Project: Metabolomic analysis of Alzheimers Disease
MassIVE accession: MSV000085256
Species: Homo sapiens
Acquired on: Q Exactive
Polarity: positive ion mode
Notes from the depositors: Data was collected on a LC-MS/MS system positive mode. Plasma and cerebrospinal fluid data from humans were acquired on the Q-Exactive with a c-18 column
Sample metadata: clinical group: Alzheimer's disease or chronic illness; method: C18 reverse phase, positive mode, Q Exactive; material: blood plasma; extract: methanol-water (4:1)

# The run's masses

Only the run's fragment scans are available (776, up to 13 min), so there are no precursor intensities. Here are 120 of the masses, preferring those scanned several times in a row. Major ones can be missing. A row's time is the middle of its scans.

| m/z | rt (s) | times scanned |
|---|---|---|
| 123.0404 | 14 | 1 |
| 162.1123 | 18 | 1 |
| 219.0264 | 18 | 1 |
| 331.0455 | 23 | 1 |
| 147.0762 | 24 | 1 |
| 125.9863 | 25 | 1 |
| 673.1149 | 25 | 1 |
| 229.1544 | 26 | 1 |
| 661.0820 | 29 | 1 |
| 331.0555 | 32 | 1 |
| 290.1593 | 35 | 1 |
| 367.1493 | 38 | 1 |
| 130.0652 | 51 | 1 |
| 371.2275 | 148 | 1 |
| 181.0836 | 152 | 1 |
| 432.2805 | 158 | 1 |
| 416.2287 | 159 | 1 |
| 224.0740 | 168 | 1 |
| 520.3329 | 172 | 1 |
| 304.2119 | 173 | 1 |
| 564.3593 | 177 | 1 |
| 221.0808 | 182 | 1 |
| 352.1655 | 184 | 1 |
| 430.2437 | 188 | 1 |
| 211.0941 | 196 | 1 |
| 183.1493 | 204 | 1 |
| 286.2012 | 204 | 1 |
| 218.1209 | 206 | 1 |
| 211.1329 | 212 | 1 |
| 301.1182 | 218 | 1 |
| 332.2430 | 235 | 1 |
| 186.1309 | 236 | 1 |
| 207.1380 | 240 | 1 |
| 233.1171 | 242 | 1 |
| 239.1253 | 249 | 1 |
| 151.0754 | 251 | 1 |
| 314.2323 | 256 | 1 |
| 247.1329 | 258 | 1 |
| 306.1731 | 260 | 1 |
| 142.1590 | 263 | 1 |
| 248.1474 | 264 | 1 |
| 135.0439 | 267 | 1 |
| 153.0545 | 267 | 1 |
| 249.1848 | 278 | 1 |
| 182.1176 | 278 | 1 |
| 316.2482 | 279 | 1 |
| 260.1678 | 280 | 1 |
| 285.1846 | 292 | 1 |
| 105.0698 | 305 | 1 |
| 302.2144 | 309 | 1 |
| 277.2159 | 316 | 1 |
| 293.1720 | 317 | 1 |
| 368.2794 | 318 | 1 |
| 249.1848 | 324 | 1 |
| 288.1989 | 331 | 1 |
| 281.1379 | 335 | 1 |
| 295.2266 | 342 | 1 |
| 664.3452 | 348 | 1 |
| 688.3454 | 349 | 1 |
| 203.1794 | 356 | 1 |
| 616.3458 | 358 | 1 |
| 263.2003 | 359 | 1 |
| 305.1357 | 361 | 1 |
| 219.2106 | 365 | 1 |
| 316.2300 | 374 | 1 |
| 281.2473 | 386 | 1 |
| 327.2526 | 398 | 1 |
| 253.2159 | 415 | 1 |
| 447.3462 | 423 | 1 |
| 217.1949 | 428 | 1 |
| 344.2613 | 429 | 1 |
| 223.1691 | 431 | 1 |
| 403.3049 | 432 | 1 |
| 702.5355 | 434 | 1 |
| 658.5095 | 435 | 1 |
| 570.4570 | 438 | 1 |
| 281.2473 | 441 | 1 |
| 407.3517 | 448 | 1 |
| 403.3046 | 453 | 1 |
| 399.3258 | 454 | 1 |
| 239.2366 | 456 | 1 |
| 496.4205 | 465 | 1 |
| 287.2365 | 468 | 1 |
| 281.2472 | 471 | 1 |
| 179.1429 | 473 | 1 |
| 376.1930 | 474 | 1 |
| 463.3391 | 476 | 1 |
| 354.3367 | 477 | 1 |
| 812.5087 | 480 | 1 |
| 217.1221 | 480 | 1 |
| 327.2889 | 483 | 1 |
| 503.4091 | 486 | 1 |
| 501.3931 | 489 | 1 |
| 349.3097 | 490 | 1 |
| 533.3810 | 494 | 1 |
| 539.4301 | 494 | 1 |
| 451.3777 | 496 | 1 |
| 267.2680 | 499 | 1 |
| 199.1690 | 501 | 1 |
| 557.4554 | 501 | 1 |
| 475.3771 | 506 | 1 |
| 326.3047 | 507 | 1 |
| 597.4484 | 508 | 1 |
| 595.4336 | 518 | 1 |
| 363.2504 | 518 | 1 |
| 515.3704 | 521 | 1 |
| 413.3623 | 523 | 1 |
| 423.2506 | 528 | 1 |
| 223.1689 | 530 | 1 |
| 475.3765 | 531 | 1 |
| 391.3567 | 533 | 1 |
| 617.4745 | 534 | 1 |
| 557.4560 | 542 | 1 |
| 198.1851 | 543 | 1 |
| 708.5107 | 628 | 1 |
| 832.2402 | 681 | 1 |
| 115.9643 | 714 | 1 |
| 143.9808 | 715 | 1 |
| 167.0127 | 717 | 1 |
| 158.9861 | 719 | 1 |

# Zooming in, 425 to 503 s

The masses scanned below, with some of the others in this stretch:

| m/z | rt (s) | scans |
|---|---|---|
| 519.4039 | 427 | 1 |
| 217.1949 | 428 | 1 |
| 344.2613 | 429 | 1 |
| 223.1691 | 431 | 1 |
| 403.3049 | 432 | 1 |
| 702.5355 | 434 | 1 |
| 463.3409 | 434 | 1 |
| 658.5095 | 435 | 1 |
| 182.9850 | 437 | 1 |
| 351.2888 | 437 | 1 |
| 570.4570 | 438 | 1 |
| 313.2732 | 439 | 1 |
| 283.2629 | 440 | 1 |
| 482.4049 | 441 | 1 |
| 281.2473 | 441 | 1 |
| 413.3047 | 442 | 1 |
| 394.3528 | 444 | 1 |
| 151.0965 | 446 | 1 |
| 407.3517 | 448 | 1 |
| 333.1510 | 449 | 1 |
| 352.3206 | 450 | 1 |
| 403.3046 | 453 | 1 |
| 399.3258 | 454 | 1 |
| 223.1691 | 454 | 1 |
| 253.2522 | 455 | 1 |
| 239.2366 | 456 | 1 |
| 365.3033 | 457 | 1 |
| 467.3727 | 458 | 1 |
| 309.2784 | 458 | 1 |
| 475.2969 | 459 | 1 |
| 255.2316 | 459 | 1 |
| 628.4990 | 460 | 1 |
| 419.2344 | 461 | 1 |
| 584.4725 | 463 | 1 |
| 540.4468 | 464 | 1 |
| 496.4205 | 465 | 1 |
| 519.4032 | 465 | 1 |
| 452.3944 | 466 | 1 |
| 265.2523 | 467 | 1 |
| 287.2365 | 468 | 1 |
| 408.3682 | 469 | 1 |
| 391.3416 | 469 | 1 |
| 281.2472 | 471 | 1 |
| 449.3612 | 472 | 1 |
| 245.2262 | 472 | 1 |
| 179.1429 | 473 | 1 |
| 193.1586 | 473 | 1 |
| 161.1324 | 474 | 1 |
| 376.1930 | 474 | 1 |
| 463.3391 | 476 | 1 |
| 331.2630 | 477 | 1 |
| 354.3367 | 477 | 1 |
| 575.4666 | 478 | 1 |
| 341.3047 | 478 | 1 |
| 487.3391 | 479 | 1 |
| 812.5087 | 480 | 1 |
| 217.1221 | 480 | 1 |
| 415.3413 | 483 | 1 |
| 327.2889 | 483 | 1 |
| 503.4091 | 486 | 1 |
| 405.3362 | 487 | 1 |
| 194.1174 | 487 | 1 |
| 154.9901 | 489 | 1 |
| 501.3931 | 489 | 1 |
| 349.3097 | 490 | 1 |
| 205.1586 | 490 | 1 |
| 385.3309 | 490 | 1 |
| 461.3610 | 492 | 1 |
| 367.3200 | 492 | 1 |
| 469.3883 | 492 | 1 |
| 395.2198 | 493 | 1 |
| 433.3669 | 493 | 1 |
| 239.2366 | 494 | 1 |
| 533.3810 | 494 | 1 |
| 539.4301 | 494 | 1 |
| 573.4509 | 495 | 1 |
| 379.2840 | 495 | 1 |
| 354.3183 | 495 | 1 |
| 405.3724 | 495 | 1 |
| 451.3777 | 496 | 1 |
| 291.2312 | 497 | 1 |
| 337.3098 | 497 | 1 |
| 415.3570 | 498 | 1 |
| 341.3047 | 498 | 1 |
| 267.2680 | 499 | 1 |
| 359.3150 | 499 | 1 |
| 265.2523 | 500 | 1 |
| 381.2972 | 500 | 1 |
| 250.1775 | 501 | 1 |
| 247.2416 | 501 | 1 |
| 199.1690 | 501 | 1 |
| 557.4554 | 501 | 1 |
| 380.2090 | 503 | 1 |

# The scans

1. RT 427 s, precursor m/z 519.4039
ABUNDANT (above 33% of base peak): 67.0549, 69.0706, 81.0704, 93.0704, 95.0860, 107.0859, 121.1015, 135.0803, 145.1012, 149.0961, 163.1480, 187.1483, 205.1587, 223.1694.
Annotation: Likely formula C32H54O5 ([M+H]+, ion C32H55O5+). Confidence 0.72.
Peak assignments:
67.0549: C5H7+
69.0706: C5H9+
81.0704: C6H9+
93.0704: C7H9+
95.0860: C7H11+
107.0859: C8H11+
121.1015: C9H13+
135.0803: C9H11O+
145.1012: C11H13+
149.0961: C10H13O+
163.1480: C12H19+
187.1483: C14H19+
205.1587: C14H21O+
223.1694: C14H23O2+

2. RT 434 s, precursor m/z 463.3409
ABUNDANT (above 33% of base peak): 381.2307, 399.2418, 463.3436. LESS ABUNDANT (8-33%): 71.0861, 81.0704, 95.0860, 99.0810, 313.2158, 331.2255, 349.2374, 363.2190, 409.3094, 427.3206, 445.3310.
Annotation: Neutral losses: H2O to 445.3310, 2 H2O to 427.3206. Small ions: 99.0810 C6H11O+, 95.0860 C7H11+, 81.0704 C6H9+, 71.0861 C5H11+.

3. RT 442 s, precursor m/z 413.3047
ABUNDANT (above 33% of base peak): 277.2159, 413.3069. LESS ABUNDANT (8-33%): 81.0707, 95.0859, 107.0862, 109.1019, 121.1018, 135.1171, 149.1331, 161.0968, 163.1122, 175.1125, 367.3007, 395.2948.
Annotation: Likely formula C27H40O3 ([M+H]+, ion C27H41O3+). Confidence 0.92. Likely class: Steroids and steroid derivatives.
Candidates for C27H40O3 [M+H]+, with the chance of each:
CC(CCCC(C)C1CCC2C3C=CC4=CC(=O)CCC4(C)C3CCC12C)C(=O)O (in silico) (15%)
COC(=O)CCCCC(C)C1CCC2C3C=CC4=CC(=O)CCC4(C)C3CCC12C (4%)
none of these (81%)
Peak assignments:
81.0707: C6H9+
95.0859: C7H11+
107.0862: C8H11+
109.1019: C8H13+
121.1018: C9H13+
135.1171: C10H15+
149.1331: C11H17+
161.0968: C11H13O+
163.1122: C11H15O+
175.1125: C12H15O+
367.3007: C26H39O+
395.2948: C27H39O2+
413.3069: precursor

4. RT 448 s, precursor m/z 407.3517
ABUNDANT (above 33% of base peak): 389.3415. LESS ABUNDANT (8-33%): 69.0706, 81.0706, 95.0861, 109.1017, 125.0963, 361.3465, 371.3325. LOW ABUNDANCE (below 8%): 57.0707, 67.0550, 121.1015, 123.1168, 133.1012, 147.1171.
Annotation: A weak lead: FA 26:3;O, C26H46O3, [M+H]+. Confidence 0.52.
Peak assignments:
57.0707: C4H9+
67.0550: C5H7+
69.0706: C5H9+
81.0706: C6H9+
95.0861: C7H11+
109.1017: C8H13+
121.1015: C9H13+
123.1168: C9H15+
125.0963: C8H13O+
133.1012: C10H13+
147.1171: C11H15+
361.3465: C25H45O+
371.3325: C26H43O+
389.3415: C26H45O2+

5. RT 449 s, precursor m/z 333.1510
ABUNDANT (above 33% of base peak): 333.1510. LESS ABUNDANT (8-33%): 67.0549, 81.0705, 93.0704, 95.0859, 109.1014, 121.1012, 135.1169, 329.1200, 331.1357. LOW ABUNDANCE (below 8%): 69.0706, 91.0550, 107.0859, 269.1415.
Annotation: Small ions: 135.1169 C10H15+, 121.1012 C9H13+, 109.1014 C8H13+, 107.0859 C8H11+, 95.0859 C7H11+, 93.0704 C7H9+, 91.0550 C7H7+, 81.0705 C6H9+, 69.0706 C5H9+, 67.0549 C5H7+. Candidate ion formulas, none certain: C19H25O3S+ 0.10.

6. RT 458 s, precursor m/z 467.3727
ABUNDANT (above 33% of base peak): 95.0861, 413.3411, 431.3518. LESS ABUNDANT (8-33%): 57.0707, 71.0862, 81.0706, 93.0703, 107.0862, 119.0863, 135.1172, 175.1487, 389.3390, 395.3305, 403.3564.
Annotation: The ion is C28H51O5+.

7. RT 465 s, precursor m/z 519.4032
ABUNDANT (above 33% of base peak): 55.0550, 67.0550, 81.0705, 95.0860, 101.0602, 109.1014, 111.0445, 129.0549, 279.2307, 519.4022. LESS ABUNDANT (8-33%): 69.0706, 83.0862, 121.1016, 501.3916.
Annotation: Small ions: 129.0549 C6H9O3+, 121.1016 C9H13+, 111.0445 C6H7O2+, 109.1014 C8H13+, 101.0602 C5H9O2+, 95.0860 C7H11+, 83.0862 C6H11+, 81.0705 C6H9+, 69.0706 C5H9+.

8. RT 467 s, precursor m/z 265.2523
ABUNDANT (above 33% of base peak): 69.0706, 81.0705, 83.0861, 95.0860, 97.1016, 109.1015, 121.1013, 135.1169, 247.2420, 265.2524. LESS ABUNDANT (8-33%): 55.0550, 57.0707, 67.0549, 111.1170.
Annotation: Likely formula C18H34O2 ([M+H-H2O]+, ion C18H33O+). Confidence 0.93. Likely class: Fatty Acyls.
Peak assignments:
55.0550: C4H7+
57.0707: C4H9+
67.0549: C5H7+
69.0706: C5H9+
81.0705: C6H9+
83.0861: C6H11+
95.0860: C7H11+
97.1016: C7H13+
109.1015: C8H13+
111.1170: C8H15+
121.1013: C9H13+
135.1169: C10H15+
247.2420: C18H31+
265.2524: precursor

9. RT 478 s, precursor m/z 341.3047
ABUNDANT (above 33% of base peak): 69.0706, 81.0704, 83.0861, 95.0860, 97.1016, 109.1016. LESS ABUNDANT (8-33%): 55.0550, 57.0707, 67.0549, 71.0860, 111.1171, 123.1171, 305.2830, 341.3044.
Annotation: The ion is C21H41O3+. Confidence 1.00.
Candidates for C21H40O3 [M+H]+, with the chance of each:
(2-heptadec-8-enyl-1,3-dioxolan-4-yl)methanol, CCCCCCCCC=CCCCCCCCC1OCC(CO)O1 (14%)
none of these (86%)
Peak assignments:
55.0550: C4H7+
57.0707: C4H9+
67.0549: C5H7+
69.0706: C5H9+
71.0860: C5H11+
81.0704: C6H9+
83.0861: C6H11+
95.0860: C7H11+
97.1016: C7H13+
109.1016: C8H13+
111.1171: C8H15+
123.1171: C9H15+
341.3044: precursor

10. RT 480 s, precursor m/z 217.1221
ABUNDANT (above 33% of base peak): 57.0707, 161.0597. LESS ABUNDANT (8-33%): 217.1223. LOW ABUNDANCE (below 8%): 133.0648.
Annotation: The ion is C14H17O2+. Confidence 1.00.
Peak assignments:
57.0707: C4H9+
133.0648: C9H9O+
161.0597: C10H9O2+
217.1223: precursor

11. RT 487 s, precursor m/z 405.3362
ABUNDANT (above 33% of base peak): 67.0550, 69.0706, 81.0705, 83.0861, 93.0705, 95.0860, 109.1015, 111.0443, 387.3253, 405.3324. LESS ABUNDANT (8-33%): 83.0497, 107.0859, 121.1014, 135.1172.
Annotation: Small ions: 135.1172 C10H15+, 121.1014 C9H13+, 111.0443 C6H7O2+, 109.1015 C8H13+, 107.0859 C8H11+, 95.0860 C7H11+, 93.0705 C7H9+, 83.0861 C6H11+, 83.0497 C5H7O+, 81.0705 C6H9+.

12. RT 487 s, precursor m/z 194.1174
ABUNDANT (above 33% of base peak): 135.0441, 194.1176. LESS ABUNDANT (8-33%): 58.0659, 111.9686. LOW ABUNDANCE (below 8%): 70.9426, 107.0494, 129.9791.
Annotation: [M]+ of C11H16NO2; best candidate, uncertain: (4-carboxyphenyl)methyl-trimethylazanium, C[N+](C)(C)Cc1ccc(C(=O)O)cc1. Confidence 0.58.
Candidates for C11H16NO2 [M]+, with the chance of each:
(4-carboxyphenyl)methyl-trimethylazanium, C[N+](C)(C)Cc1ccc(C(=O)O)cc1 (58%)
(3-carboxyphenyl)methyl-trimethylazanium, C[N+](C)(C)Cc1cccc(C(=O)O)c1 (6%)
none of these (36%)
Peak assignments:
58.0659: C3H8N+
107.0494: C7H7O+
135.0441: C8H7O2+
194.1176: precursor

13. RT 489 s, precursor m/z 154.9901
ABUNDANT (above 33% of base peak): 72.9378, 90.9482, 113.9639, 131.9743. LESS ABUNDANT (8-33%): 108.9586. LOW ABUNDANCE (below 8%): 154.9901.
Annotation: Reads as inorganic or metal-containing ion. Confidence 0.80.

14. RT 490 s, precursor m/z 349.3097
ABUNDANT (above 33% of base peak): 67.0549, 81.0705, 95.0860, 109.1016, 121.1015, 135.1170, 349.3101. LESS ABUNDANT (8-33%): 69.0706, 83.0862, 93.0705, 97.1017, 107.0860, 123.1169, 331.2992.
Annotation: The ion is C23H41O2+. Confidence 1.00.
Peak assignments:
67.0549: C5H7+
69.0706: C5H9+
81.0705: C6H9+
83.0862: C6H11+
93.0705: C7H9+
95.0860: C7H11+
97.1017: C7H13+
107.0860: C8H11+
109.1016: C8H13+
121.1015: C9H13+
123.1169: C9H15+
135.1170: C10H15+
349.3101: precursor

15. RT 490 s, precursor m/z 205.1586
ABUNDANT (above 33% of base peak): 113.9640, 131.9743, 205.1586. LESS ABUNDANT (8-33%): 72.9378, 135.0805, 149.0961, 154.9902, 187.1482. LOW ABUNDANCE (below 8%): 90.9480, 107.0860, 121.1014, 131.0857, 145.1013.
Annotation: The ion is C14H21O+. Much of the strong signal is not assigned to this ion.

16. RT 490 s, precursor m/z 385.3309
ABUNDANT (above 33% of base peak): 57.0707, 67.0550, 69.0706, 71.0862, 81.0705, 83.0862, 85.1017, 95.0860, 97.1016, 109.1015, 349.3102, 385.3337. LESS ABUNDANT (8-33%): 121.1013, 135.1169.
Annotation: Likely formula C23H44O4 ([M+H]+, ion C23H45O4+). Confidence 0.77.
Candidates for C23H44O4 [M+H]+, with the chance of each:
Tricosanedioic acid, O=C(O)CCCCCCCCCCCCCCCCCCCCCC(=O)O (7%)
none of these (93%)
Peak assignments:
57.0707: C4H9+
67.0550: C5H7+
69.0706: C5H9+
71.0862: C5H11+
81.0705: C6H9+
83.0862: C6H11+
85.1017: C6H13+
95.0860: C7H11+
97.1016: C7H13+
109.1015: C8H13+
121.1013: C9H13+
135.1169: C10H15+
349.3102: C23H41O2+
385.3337: precursor

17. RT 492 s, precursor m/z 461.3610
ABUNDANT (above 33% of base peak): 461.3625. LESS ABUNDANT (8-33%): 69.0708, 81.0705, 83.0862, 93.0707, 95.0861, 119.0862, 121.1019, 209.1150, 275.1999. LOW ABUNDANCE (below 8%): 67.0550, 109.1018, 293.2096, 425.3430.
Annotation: Small ions: 121.1019 C9H13+, 119.0862 C9H11+, 109.1018 C8H13+, 95.0861 C7H11+, 83.0862 C6H11+, 81.0705 C6H9+.

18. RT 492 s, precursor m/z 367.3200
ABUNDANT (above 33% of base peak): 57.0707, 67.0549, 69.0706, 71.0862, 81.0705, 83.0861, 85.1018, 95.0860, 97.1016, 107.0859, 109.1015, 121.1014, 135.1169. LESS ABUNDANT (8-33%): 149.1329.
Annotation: Elutes with scan 16, and the two masses fit one molecule, C23H44O4, as [M+H]+ there and [M+H-H2O]+ here. [M+H-H2O]+ of MG 20:1, C23H44O4. Confidence 0.92.
Peak assignments:
57.0707: C4H9+
67.0549: C5H7+
69.0706: C5H9+
71.0862: C5H11+
81.0705: C6H9+
83.0861: C6H11+
85.1018: C6H13+
95.0860: C7H11+
97.1016: C7H13+
107.0859: C8H11+
109.1015: C8H13+
121.1014: C9H13+
135.1169: C10H15+
149.1329: C11H17+

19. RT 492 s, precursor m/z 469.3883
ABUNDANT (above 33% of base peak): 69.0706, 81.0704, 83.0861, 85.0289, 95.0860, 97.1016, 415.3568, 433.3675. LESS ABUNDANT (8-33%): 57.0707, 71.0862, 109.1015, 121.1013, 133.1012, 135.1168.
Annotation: The ion is C28H53O5+. This ion alone may not settle the call. Confidence 0.93.
Peak assignments:
57.0707: C4H9+
69.0706: C5H9+
71.0862: C5H11+
81.0704: C6H9+
83.0861: C6H11+
85.0289: C4H5O2+
95.0860: C7H11+
97.1016: C7H13+
109.1015: C8H13+
121.1013: C9H13+
133.1012: C10H13+
135.1168: C10H15+

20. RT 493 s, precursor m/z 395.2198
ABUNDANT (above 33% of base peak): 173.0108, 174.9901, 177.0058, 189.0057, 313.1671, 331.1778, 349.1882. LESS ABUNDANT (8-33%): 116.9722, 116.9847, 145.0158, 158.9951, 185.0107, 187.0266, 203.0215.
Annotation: Unassigned.

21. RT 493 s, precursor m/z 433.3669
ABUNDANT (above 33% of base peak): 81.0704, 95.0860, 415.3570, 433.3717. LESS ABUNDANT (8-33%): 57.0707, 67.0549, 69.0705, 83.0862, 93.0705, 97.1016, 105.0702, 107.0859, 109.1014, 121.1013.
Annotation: The ion is C28H49O3+. Confidence 0.99.
Peak assignments:
57.0707: C4H9+
67.0549: C5H7+
69.0705: C5H9+
81.0704: C6H9+
83.0862: C6H11+
93.0705: C7H9+
95.0860: C7H11+
97.1016: C7H13+
105.0702: C8H9+
107.0859: C8H11+
109.1014: C8H13+
121.1013: C9H13+
433.3717: precursor

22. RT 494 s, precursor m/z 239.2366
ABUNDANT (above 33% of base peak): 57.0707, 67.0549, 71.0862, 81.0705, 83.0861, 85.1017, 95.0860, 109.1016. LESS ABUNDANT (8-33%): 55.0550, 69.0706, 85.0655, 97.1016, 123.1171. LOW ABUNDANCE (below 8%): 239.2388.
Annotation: The ion is C16H31O+. Confidence 1.00. Likely class: Fatty Acyls.
Peak assignments:
55.0550: C4H7+
57.0707: C4H9+
67.0549: C5H7+
69.0706: C5H9+
71.0862: C5H11+
81.0705: C6H9+
83.0861: C6H11+
85.0655: C5H9O+
85.1017: C6H13+
95.0860: C7H11+
97.1016: C7H13+
109.1016: C8H13+
123.1171: C9H15+
239.2388: precursor

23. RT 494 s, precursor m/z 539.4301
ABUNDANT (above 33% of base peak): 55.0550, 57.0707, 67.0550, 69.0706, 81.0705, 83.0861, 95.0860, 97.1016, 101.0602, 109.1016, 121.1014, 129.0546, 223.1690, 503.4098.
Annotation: Tentative composition C32H59O6+. This ion alone may not settle the call. Confidence 0.61.
Peak assignments:
55.0550: C4H7+
57.0707: C4H9+
67.0550: C5H7+
69.0706: C5H9+
81.0705: C6H9+
83.0861: C6H11+
95.0860: C7H11+
97.1016: C7H13+
101.0602: C5H9O2+
109.1016: C8H13+
121.1014: C9H13+
129.0546: C6H9O3+
223.1690: C14H23O2+
503.4098: C32H55O4+

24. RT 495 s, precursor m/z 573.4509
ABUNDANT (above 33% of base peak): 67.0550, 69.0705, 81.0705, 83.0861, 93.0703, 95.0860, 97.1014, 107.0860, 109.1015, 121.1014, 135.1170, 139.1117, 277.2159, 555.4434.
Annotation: Neutral losses: H2O to 555.4434. Small ions: 139.1117 C9H15O+, 135.1170 C10H15+, 121.1014 C9H13+, 109.1015 C8H13+, 107.0860 C8H11+, 97.1014 C7H13+, 95.0860 C7H11+, 93.0703 C7H9+, 83.0861 C6H11+, 81.0705 C6H9+, 69.0705 C5H9+.

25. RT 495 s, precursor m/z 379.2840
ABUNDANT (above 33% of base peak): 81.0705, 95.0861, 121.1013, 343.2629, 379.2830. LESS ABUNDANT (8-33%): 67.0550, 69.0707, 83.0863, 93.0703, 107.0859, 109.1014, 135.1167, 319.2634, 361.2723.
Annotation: The ion is C23H39O4+. Confidence 1.00.
Peak assignments:
67.0550: C5H7+
69.0707: C5H9+
81.0705: C6H9+
83.0863: C6H11+
93.0703: C7H9+
95.0861: C7H11+
107.0859: C8H11+
109.1014: C8H13+
121.1013: C9H13+
135.1167: C10H15+
319.2634: C21H35O2+
379.2830: precursor

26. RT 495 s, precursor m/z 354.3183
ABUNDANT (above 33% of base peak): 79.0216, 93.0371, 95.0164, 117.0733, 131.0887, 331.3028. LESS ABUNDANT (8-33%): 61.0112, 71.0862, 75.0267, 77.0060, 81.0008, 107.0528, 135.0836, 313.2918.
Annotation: Small ions: 71.0862 C5H11+.

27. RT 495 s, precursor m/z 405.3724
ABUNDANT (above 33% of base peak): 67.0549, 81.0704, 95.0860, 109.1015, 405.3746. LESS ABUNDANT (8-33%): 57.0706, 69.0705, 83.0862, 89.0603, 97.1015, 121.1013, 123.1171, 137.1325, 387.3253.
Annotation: Likely formula C27H48O2 ([M+H]+, ion C27H49O2+). Confidence 0.87. Likely class: Fatty Acyls.
Peak assignments:
57.0706: C4H9+
67.0549: C5H7+
69.0705: C5H9+
81.0704: C6H9+
83.0862: C6H11+
95.0860: C7H11+
97.1015: C7H13+
109.1015: C8H13+
121.1013: C9H13+
123.1171: C9H15+
137.1325: C10H17+
405.3746: precursor

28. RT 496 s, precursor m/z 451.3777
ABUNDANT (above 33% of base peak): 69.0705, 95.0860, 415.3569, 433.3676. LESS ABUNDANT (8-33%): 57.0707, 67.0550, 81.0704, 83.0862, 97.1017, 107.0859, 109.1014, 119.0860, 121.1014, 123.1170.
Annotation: The ion is C28H51O4+. Confidence 0.97.
Peak assignments:
57.0707: C4H9+
67.0550: C5H7+
69.0705: C5H9+
81.0704: C6H9+
83.0862: C6H11+
95.0860: C7H11+
97.1017: C7H13+
107.0859: C8H11+
109.1014: C8H13+
119.0860: C9H11+
121.1014: C9H13+
123.1170: C9H15+
433.3676: C28H49O3+

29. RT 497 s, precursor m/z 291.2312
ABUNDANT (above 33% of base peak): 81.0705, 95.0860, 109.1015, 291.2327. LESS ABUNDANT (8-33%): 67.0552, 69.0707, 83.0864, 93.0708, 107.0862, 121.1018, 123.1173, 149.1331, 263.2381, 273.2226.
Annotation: The ion is C19H31O2+. Confidence 1.00.
Peak assignments:
67.0552: C5H7+
69.0707: C5H9+
81.0705: C6H9+
83.0864: C6H11+
93.0708: C7H9+
95.0860: C7H11+
107.0862: C8H11+
109.1015: C8H13+
121.1018: C9H13+
123.1173: C9H15+
149.1331: C11H17+
263.2381: C18H31O+
273.2226: C19H29O+
291.2327: precursor

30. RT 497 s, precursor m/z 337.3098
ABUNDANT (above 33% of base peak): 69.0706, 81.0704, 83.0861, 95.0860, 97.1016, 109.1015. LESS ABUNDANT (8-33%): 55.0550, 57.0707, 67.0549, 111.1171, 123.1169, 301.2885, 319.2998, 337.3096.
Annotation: The ion is C22H41O2+. Confidence 1.00. Likely class: Fatty Acyls.
Peak assignments:
55.0550: C4H7+
57.0707: C4H9+
67.0549: C5H7+
69.0706: C5H9+
81.0704: C6H9+
83.0861: C6H11+
95.0860: C7H11+
97.1016: C7H13+
109.1015: C8H13+
111.1171: C8H15+
123.1169: C9H15+
319.2998: C22H39O+
337.3096: precursor

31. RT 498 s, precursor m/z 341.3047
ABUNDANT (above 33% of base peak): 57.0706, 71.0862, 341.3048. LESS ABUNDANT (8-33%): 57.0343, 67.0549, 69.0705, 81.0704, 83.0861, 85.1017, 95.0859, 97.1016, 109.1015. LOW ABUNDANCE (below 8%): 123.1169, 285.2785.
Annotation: Probably MG 18:0, C21H42O4, as [M+H-H2O]+. Confidence 0.81.
Peak assignments:
57.0343: C3H5O+
57.0706: C4H9+
67.0549: C5H7+
69.0705: C5H9+
71.0862: C5H11+
81.0704: C6H9+
83.0861: C6H11+
85.1017: C6H13+
95.0859: C7H11+
97.1016: C7H13+
109.1015: C8H13+
123.1169: C9H15+
341.3048: precursor

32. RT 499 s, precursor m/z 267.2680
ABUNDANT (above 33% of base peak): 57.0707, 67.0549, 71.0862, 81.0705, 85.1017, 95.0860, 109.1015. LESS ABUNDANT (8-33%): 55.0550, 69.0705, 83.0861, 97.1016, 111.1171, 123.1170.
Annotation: The ion is C18H35O+. Confidence 1.00. Likely class: Fatty Acyls.
Peak assignments:
55.0550: C4H7+
57.0707: C4H9+
67.0549: C5H7+
69.0705: C5H9+
71.0862: C5H11+
81.0705: C6H9+
83.0861: C6H11+
85.1017: C6H13+
95.0860: C7H11+
97.1016: C7H13+
109.1015: C8H13+
111.1171: C8H15+
123.1170: C9H15+

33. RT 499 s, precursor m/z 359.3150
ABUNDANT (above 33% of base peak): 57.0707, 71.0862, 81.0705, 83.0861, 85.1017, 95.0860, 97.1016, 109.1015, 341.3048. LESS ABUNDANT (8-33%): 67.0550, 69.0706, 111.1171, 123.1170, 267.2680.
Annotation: Appears at about the same time as scan 31, and the two masses fit one molecule, C21H42O4, as [M+H-H2O]+ there and [M+H]+ here. MG 18:0, C21H42O4, [M+H]+ (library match). Branching and the place of the chain on the backbone are not determined.
Peak assignments:
57.0707: C4H9+
67.0550: C5H7+
69.0706: C5H9+
71.0862: C5H11+
81.0705: C6H9+
83.0861: C6H11+
85.1017: C6H13+
95.0860: C7H11+
97.1016: C7H13+
109.1015: C8H13+
111.1171: C8H15+
123.1170: C9H15+
267.2680: C18H35O+

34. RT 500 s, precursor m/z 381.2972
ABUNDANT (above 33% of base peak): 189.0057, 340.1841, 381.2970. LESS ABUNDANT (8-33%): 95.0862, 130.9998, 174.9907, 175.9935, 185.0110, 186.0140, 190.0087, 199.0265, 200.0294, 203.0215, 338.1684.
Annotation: The ion is C21H42NaO4+. This ion alone may not settle the call. Much of the strong signal is not assigned to this ion.

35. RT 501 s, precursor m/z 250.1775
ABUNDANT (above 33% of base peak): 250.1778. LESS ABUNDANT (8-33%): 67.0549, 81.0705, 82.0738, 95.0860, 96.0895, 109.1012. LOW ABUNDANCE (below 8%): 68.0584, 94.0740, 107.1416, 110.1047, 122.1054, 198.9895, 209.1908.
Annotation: Likely formula C13H25NO2 ([M+Na]+, ion C13H25NNaO2+). This ion alone may not settle the call. Confidence 0.80.
Peak assignments:
67.0549: C5H7+
81.0705: C6H9+
95.0860: C7H11+
109.1012: C8H13+
250.1778: precursor

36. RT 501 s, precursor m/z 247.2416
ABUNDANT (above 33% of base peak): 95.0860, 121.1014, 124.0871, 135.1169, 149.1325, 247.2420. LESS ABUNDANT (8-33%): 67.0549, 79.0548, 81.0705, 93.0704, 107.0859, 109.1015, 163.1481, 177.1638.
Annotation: The ion is C18H31+. Confidence 1.00.
Peak assignments:
67.0549: C5H7+
79.0548: C6H7+
81.0705: C6H9+
93.0704: C7H9+
95.0860: C7H11+
107.0859: C8H11+
109.1015: C8H13+
121.1014: C9H13+
135.1169: C10H15+
149.1325: C11H17+
163.1481: C12H19+
177.1638: C13H21+
247.2420: precursor

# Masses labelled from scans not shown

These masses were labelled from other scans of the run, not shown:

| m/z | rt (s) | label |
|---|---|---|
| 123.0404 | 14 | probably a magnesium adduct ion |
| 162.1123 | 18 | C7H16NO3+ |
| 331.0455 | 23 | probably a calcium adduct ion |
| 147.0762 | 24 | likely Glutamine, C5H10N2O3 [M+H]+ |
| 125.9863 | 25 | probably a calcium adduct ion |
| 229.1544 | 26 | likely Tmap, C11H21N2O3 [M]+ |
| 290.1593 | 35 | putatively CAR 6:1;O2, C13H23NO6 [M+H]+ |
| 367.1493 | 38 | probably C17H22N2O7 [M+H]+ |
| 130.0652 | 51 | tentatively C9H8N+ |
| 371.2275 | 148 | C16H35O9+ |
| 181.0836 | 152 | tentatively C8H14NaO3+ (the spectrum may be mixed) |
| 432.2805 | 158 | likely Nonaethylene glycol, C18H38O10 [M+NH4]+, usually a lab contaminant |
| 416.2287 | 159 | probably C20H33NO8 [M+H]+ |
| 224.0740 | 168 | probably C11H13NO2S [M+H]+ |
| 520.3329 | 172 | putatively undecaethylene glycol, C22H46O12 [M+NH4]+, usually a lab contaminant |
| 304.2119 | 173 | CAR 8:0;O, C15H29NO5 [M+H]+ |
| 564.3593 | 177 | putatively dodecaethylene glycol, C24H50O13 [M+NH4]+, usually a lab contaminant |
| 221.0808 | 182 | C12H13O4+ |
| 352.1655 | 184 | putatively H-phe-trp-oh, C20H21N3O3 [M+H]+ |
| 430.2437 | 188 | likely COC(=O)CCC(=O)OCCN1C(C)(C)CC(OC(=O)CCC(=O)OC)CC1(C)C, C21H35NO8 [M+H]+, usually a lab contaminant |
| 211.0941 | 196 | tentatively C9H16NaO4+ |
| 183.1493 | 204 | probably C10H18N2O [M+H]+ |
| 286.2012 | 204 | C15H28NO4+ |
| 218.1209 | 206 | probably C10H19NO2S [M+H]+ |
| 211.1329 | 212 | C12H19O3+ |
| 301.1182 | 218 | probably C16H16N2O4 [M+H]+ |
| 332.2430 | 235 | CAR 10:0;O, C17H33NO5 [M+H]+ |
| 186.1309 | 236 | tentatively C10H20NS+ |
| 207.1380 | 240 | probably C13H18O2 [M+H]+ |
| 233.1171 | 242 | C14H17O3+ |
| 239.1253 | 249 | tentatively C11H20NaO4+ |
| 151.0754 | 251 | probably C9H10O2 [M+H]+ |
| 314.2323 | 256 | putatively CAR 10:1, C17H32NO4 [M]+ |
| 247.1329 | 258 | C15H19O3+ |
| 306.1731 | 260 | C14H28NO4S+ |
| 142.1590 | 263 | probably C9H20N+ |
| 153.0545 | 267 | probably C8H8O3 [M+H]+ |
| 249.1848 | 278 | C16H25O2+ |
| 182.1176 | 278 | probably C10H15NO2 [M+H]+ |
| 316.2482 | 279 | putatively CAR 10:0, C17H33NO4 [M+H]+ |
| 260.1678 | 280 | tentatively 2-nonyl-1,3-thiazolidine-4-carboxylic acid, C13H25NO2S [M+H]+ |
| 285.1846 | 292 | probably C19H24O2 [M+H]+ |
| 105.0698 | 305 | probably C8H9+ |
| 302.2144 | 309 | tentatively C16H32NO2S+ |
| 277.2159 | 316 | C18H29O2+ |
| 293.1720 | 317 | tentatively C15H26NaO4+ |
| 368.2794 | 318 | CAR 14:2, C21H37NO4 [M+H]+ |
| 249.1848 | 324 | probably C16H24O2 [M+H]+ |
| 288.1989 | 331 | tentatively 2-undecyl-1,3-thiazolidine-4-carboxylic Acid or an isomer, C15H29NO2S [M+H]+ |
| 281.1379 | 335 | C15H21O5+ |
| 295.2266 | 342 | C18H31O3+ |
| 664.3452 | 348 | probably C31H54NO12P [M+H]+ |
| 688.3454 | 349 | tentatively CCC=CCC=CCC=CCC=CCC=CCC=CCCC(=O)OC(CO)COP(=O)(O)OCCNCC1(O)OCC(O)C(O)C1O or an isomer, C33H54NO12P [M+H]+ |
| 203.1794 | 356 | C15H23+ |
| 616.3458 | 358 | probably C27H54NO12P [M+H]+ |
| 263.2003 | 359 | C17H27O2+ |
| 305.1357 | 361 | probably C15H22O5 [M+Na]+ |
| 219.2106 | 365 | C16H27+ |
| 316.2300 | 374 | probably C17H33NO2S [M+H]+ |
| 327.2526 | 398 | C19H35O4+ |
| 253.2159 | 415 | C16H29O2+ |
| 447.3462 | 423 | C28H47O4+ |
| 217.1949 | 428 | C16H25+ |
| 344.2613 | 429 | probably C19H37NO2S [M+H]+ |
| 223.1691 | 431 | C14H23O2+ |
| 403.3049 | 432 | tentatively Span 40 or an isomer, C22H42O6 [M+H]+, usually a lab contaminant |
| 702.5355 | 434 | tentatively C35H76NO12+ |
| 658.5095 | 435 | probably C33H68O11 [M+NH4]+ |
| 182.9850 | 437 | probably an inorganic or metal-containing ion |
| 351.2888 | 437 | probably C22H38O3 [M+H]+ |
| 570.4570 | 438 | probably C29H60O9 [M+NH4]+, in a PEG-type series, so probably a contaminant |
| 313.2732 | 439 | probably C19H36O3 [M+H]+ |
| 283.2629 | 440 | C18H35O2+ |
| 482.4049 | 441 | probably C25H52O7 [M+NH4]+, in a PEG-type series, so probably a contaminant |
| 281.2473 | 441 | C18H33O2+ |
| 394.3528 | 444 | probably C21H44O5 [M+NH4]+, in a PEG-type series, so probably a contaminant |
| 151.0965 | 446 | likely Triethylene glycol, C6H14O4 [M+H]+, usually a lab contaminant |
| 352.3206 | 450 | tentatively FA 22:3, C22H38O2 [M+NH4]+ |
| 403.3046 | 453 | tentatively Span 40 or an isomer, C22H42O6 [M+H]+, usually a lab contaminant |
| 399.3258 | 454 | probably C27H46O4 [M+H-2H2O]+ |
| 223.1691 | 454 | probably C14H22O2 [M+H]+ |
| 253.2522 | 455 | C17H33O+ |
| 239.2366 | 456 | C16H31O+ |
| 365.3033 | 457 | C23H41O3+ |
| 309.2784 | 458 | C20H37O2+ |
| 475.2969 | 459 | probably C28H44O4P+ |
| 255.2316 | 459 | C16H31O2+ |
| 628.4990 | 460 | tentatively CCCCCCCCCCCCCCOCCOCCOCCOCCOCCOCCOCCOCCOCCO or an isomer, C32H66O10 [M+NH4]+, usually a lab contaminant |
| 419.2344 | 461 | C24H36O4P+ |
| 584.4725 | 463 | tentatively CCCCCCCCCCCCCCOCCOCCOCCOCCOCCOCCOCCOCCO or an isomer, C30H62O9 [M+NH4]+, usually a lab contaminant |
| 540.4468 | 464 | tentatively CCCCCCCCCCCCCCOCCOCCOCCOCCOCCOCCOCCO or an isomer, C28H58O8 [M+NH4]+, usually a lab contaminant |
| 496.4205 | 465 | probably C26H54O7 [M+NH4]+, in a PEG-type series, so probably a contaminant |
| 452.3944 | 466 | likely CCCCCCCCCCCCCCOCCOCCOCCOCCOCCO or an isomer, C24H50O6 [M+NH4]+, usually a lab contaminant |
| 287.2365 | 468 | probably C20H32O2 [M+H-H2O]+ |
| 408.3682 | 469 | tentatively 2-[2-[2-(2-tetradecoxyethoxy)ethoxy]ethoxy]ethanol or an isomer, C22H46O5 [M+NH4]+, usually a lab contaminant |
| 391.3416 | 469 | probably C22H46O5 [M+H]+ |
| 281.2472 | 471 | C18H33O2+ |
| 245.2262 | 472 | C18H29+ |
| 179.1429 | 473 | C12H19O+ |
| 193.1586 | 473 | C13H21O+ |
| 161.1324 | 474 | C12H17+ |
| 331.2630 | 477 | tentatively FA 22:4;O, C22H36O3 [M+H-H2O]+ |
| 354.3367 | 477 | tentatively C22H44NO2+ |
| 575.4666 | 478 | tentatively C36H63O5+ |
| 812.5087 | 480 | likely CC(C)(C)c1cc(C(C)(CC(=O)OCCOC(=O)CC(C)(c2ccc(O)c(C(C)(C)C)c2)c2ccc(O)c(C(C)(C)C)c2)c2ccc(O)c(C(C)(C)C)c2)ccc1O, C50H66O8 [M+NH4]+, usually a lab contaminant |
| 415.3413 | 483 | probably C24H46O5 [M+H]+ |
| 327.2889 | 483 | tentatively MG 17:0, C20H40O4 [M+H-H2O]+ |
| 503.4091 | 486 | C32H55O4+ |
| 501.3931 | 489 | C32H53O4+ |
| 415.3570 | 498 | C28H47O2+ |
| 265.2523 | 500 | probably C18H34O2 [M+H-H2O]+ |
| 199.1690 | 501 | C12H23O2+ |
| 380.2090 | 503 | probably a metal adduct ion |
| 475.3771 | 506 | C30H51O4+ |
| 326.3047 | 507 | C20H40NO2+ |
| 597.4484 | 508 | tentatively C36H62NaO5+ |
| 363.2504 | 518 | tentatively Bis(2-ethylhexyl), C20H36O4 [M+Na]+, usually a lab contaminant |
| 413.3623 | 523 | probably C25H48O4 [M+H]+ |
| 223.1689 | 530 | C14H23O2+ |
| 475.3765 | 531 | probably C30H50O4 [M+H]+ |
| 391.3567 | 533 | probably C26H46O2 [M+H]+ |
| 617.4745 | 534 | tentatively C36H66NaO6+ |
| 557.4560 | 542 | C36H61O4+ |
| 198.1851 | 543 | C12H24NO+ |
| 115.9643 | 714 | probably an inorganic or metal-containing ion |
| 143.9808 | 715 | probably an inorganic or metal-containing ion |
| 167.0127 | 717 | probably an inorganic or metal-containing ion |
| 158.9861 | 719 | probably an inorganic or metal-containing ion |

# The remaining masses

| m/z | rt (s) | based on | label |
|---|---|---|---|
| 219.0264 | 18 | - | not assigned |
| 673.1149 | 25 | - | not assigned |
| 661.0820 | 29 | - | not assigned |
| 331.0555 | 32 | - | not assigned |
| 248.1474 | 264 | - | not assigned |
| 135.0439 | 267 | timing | probably [M+H-H2O]+ of the molecule that gives 153.0545 (C8H8O3) |
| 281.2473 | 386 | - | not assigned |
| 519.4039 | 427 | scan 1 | probably C32H54O5 [M+H]+ |
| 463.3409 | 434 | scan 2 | not assigned |
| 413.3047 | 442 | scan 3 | probably C27H40O3 [M+H]+ |
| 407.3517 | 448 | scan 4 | tentatively FA 26:3;O, C26H46O3 [M+H]+ |
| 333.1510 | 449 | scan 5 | not assigned |
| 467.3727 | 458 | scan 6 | probably C28H51O5+ |
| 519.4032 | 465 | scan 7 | not assigned |
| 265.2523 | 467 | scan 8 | probably C18H34O2 [M+H-H2O]+ |
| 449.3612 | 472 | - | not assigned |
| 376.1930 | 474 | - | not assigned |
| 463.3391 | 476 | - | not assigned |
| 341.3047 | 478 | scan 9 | C21H41O3+ |
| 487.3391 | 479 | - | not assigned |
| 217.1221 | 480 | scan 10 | C14H17O2+ |
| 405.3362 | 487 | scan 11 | not assigned |
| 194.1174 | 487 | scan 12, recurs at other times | tentatively (4-carboxyphenyl)methyl-trimethylazanium, C11H16NO2 [M]+, usually a lab contaminant (perhaps background, or a peak's tail) |
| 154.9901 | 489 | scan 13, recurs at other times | probably an inorganic or metal-containing ion (perhaps background, or a peak's tail) |
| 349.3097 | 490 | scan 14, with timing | probably [M+H-2H2O]+ of the molecule that gives 367.3200 (MG 20:1) |
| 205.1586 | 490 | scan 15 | probably C14H21O+ (the spectrum may be mixed) |
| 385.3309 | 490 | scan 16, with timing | probably [M+H]+ of the molecule that gives 367.3200 (MG 20:1) |
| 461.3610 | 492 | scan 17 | not assigned |
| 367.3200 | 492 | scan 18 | MG 20:1, C23H44O4 [M+H-H2O]+ |
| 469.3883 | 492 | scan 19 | probably C28H53O5+ |
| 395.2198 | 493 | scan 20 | not assigned |
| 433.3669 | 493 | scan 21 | C28H49O3+ |
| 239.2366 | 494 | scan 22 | C16H31O+ |
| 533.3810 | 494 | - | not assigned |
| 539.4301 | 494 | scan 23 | tentatively C32H59O6+ |
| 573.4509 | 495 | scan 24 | not assigned |
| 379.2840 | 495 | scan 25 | C23H39O4+ |
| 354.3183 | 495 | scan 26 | not assigned |
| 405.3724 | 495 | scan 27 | probably C27H48O2 [M+H]+ |
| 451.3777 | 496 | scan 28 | C28H51O4+ |
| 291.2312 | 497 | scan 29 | C19H31O2+ |
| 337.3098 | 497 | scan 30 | C22H41O2+ |
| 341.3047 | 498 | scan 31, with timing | probably [M+H-H2O]+ of the molecule that gives 359.3150 (putatively MG 18:0) |
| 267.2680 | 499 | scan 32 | C18H35O+ |
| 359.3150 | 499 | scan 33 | putatively MG 18:0, C21H42O4 [M+H]+ |
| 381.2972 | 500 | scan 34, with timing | probably [M+Na]+ of the molecule that gives 359.3150 (putatively MG 18:0) |
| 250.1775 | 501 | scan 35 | probably C13H25NO2 [M+Na]+ |
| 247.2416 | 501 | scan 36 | C18H31+ |
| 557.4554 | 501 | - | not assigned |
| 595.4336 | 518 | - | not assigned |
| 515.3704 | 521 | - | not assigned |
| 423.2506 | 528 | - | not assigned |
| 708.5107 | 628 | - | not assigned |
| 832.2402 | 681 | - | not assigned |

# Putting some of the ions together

- At 267 s, 2 masses probably come from one molecule, C8H8O3: 153.0545 [M+H]+ and 135.0439 [M+H-H2O]+.
- At 492 s, 3 masses probably come from one molecule, MG 20:1 (C23H44O4): 367.3200 [M+H-H2O]+, 385.3309 [M+H]+ and 349.3097 [M+H-2H2O]+.
- At 499 s, 3 masses probably come from one molecule, putatively MG 18:0 (C21H42O4): 359.3150 [M+H]+, 381.2972 [M+Na]+ and 341.3047 [M+H-H2O]+.